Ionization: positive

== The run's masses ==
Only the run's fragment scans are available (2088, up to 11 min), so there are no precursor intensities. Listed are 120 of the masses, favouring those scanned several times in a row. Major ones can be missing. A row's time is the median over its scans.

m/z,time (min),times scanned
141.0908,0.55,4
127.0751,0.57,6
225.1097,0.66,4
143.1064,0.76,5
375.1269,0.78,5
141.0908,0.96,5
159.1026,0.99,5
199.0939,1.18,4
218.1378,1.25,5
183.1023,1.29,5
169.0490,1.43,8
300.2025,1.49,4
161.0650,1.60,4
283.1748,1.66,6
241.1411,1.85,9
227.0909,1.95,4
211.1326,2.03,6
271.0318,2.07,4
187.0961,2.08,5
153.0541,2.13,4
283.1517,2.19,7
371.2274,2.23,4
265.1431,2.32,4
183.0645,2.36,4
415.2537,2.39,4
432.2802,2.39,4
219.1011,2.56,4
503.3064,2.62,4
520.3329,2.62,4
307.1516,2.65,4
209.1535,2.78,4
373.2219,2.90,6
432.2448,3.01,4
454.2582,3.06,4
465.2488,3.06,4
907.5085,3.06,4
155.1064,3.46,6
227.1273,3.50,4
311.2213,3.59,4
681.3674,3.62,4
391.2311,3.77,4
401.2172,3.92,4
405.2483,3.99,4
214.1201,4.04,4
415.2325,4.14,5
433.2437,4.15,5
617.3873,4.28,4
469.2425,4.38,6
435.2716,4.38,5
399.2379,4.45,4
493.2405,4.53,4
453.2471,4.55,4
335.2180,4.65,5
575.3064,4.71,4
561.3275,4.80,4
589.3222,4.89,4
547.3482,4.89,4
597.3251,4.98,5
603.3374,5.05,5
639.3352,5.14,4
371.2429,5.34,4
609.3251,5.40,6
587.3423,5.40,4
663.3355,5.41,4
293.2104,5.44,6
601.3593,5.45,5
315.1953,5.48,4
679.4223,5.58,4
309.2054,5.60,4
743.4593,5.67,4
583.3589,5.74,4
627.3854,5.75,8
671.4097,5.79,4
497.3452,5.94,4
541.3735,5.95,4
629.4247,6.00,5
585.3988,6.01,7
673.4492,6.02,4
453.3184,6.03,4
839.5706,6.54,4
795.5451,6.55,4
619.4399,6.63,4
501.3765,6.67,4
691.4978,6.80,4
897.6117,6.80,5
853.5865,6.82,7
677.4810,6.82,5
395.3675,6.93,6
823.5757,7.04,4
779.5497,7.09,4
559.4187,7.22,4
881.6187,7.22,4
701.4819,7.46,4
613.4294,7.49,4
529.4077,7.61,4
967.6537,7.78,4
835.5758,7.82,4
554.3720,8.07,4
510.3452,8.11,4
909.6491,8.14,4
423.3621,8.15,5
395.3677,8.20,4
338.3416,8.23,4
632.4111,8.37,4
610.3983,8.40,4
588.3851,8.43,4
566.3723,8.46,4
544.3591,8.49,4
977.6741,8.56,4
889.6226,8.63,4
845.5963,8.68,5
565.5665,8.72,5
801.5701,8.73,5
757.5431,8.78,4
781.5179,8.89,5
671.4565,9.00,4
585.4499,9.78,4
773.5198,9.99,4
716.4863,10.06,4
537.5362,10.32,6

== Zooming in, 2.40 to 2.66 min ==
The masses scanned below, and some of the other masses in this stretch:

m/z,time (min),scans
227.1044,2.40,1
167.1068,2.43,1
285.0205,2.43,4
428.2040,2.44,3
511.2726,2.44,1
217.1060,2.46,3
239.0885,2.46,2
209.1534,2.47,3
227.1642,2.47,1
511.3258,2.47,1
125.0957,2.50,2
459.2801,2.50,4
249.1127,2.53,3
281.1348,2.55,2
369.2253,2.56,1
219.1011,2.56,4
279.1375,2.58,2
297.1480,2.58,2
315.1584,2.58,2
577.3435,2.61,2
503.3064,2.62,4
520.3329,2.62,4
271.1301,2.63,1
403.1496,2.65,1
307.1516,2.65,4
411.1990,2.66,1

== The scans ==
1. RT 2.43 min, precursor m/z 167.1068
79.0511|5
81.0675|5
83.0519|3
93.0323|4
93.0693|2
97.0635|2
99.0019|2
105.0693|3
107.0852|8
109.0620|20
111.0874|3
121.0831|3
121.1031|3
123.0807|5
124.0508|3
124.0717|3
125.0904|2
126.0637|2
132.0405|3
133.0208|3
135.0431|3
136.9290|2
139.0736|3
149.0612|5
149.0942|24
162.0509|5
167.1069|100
Likely formula C10H14O2 ([M+H]+, ion C10H15O2+).

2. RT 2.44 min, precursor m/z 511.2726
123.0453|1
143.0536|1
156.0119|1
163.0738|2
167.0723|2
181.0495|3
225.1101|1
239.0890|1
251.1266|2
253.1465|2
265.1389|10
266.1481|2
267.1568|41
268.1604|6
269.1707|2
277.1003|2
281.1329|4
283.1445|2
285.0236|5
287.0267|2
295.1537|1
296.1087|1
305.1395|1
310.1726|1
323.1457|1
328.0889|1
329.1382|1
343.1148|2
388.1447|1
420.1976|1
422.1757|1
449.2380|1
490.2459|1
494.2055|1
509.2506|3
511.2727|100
Likely formula C21H44O12 ([M+Na]+, ion C21H44NaO12+). This ion alone may not settle the call. Confidence 0.75.
Peak assignments: 181.0495: C9H9O4+; 251.1266: C14H19O4+; 269.1707: C13H26NaO4+; 511.2727: precursor

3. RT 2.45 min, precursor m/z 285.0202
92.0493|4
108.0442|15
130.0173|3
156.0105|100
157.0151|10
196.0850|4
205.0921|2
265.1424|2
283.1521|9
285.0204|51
Likely Sulfachloropyridazine, Nc1ccc(S(=O)(=O)Nc2ccc(Cl)nn2)cc1 (C10H9ClN4O2S, [M+H]+). Confidence 0.89.
Ranked candidates for C10H9ClN4O2S [M+H]+: Sulfachloropyridazine, Nc1ccc(S(=O)(=O)Nc2ccc(Cl)nn2)cc1 0.89; Sulfaclozine, Nc1ccc(S(=O)(=O)Nc2cncc(Cl)n2)cc1 0.04; none of these 0.07
Peak assignments: 108.0442: C6H6NO+ (loss of C4H4ClN3OS); 156.0105: C6H6NO2S+ (loss of C4H4ClN3); 285.0204: precursor

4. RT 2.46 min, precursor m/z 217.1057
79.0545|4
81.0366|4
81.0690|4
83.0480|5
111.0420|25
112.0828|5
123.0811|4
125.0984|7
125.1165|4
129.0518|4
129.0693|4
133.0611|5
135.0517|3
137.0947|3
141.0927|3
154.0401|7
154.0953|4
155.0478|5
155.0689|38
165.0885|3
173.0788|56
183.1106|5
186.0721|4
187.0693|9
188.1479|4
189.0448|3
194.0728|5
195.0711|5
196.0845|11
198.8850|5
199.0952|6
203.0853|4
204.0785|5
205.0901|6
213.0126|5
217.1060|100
Likely formula C9H14N4O ([M+Na]+, ion C9H14N4NaO+). Confidence 0.86.
Ranked candidates for C9H14N4O [M+Na]+: Azimexon, CC(C)(N1CC1C#N)N1CC1C(N)=O 0.10; none of these 0.90
Peak assignments: 79.0545: C6H7+ (loss of C3H7N4NaO); 81.0690: C6H9+ (loss of C3H5N4NaO); 111.0420: C4H5N3O+•; 135.0517: C5H8N2NaO+ (loss of C4H6N2); 173.0788: C7H10N4Na+ (loss of C2H4O); 199.0952: C9H12N4Na+ (loss of H2O); 217.1060: precursor

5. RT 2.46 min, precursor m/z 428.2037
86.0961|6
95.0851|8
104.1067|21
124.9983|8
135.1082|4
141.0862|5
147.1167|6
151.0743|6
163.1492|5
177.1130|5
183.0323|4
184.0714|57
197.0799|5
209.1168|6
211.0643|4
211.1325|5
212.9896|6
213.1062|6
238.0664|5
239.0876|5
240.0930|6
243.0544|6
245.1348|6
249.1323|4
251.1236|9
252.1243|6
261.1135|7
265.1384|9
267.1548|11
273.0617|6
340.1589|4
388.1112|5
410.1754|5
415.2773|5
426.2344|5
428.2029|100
Tentative composition C17H35NO9P+. A better scan would help confirm this.

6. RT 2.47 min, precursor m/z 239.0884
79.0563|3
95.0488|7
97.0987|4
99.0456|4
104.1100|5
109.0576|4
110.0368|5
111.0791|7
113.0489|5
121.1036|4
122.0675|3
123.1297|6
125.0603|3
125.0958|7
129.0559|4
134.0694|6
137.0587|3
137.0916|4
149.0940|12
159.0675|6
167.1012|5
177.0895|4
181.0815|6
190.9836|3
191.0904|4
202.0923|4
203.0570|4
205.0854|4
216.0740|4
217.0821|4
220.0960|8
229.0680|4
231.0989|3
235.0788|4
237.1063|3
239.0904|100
Appears at about the same time as scan 4, and the two masses fit one molecule, C9H14N4O, as [M+Na]+ there and [M+2Na-H]+ here. Going by this scan only: Low-mass fragments fit 125.0958 C8H13O+, 95.0488 C6H7O+.

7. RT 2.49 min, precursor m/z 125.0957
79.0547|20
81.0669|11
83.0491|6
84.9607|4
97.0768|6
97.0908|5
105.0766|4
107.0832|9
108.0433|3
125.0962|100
The ion is C8H13O+.

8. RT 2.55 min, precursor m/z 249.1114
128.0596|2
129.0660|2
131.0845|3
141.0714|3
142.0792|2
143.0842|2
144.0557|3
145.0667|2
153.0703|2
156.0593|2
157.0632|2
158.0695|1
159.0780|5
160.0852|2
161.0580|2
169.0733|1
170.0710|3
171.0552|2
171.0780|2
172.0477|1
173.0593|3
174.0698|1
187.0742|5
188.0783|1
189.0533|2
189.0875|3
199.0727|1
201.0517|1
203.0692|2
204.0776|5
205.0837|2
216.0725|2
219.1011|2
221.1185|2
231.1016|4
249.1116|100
The ion is C14H17O4+. A better scan would help confirm this.

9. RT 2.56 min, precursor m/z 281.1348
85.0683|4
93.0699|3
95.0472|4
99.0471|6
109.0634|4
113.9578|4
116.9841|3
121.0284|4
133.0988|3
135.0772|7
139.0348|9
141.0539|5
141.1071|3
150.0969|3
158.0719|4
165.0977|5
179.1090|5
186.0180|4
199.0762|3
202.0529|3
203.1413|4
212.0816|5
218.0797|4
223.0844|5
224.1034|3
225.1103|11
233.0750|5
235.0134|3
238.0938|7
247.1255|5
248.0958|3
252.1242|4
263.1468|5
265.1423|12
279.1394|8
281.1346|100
Mass differences fit C6H10O4 to 135.0772. Low-mass fragments fit 93.0699 C7H9+.

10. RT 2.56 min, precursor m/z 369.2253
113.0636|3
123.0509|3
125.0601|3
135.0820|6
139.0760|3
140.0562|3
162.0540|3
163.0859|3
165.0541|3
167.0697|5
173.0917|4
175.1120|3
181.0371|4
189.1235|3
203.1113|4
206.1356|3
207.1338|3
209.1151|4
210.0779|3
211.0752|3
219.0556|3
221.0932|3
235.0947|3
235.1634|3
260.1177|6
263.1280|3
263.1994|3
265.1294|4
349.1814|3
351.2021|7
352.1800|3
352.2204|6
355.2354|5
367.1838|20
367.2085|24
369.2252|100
Low-mass fragments fit 125.0601 C7H9O2+.

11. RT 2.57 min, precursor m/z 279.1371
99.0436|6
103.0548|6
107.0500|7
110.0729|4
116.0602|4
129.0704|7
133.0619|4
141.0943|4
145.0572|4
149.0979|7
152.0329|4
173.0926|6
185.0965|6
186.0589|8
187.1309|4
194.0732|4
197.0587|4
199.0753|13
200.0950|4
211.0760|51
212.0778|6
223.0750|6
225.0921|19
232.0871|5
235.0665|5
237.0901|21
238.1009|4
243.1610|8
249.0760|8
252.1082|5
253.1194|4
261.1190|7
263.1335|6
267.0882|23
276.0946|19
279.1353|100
Mass differences fit HCl to 243.1610, C3H6 to 237.0901, C4H8 to 223.0750. Low-mass fragments fit 129.0704 C10H9+, 103.0548 C8H7+.

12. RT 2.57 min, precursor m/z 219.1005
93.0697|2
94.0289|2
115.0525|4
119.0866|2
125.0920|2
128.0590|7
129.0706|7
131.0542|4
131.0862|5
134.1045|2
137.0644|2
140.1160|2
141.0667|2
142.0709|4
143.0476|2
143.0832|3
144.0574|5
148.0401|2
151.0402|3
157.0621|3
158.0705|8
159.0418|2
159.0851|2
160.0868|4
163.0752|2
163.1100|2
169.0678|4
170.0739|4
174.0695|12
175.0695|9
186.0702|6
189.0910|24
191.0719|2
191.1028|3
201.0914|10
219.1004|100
Tentative composition C13H15O3+. A better scan would help confirm this.

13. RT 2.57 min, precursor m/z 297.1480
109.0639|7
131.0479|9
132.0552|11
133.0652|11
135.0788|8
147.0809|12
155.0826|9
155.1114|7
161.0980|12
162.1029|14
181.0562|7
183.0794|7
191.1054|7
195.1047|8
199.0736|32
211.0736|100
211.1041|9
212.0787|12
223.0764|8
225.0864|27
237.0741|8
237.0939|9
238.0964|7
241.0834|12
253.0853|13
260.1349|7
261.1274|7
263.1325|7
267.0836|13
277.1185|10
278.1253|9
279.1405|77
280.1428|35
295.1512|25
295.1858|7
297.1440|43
The ion is C19H21O3+. A better scan would help confirm this.

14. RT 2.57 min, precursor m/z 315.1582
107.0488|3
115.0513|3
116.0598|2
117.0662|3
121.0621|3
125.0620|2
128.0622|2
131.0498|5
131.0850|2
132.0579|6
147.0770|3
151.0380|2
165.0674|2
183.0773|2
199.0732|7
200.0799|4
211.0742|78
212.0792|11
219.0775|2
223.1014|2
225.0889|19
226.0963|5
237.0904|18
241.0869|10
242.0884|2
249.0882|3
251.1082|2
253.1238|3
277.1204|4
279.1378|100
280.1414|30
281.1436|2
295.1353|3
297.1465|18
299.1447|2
Tentative composition C19H23O4+. A better scan would help confirm this. Confidence 0.89.
Peak assignments: 131.0498: C9H7O+ (loss of C10H16O3); 211.0742: C14H11O2+ (loss of C5H12O2); 237.0904: C16H13O2+; 279.1378: C19H19O2+ (loss of 2 H2O)

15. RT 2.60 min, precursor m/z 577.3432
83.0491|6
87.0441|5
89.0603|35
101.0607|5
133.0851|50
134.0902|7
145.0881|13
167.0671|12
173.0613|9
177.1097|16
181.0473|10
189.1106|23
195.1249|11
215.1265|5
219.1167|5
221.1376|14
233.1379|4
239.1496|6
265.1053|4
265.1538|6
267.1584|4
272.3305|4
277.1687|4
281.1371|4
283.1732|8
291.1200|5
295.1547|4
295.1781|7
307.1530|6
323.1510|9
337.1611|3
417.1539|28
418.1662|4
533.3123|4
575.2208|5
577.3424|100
Tentative composition C25H53O14+. This ion alone may not settle the call.

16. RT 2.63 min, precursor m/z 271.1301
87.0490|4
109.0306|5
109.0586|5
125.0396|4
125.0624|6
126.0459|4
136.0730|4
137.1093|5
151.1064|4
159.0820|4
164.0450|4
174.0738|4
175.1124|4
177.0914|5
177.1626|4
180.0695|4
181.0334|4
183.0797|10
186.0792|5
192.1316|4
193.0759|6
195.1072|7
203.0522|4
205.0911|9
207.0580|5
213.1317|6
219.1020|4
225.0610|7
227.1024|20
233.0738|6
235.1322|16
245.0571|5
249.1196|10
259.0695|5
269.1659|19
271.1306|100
Tentative composition C15H20NaO3+.

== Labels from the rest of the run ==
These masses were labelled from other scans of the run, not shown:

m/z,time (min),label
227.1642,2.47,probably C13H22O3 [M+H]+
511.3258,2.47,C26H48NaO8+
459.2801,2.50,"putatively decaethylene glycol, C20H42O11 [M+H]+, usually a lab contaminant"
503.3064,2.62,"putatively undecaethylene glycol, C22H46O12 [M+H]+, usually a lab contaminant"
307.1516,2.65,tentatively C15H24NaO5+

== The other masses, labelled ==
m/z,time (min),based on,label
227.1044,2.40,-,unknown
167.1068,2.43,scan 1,probably C10H14O2 [M+H]+
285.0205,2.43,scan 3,"likely Sulfachloropyridazine, C10H9ClN4O2S [M+H]+, often an added standard"
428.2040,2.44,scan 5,tentatively C17H35NO9P+
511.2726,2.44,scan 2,probably C21H44O12 [M+Na]+
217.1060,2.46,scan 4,probably C9H14N4O [M+Na]+
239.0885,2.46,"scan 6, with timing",probably [M+2Na-H]+ of the molecule that gives 217.1060 (C9H14N4O)
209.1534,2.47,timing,probably [M+H-H2O]+ of the molecule that gives 227.1642 (C13H22O3)
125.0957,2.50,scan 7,probably C8H13O+
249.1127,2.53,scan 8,probably C14H17O4+
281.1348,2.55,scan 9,unknown
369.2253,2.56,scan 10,unknown
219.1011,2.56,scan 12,tentatively C13H15O3+
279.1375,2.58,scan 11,unknown
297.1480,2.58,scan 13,probably C19H21O3+
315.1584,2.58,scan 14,tentatively C19H23O4+
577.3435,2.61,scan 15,tentatively C25H53O14+
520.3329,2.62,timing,"probably [M+NH4]+ of the molecule that gives 503.3064 (putatively undecaethylene glycol), usually a lab contaminant"
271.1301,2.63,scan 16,tentatively C15H20NaO3+
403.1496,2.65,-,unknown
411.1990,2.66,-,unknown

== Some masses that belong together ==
- At 2.46 min, 2 masses probably come from one molecule, C9H14N4O: 217.1060 [M+Na]+ and 239.0885 [M+2Na-H]+.
- At 2.47 min, 2 masses probably come from one molecule, C13H22O3: 227.1642 [M+H]+ and 209.1534 [M+H-H2O]+.
- At 2.62 min, 2 masses probably come from one molecule, putatively undecaethylene glycol (C22H46O12), usually a lab contaminant: 503.3064 [M+H]+ and 520.3329 [M+NH4]+.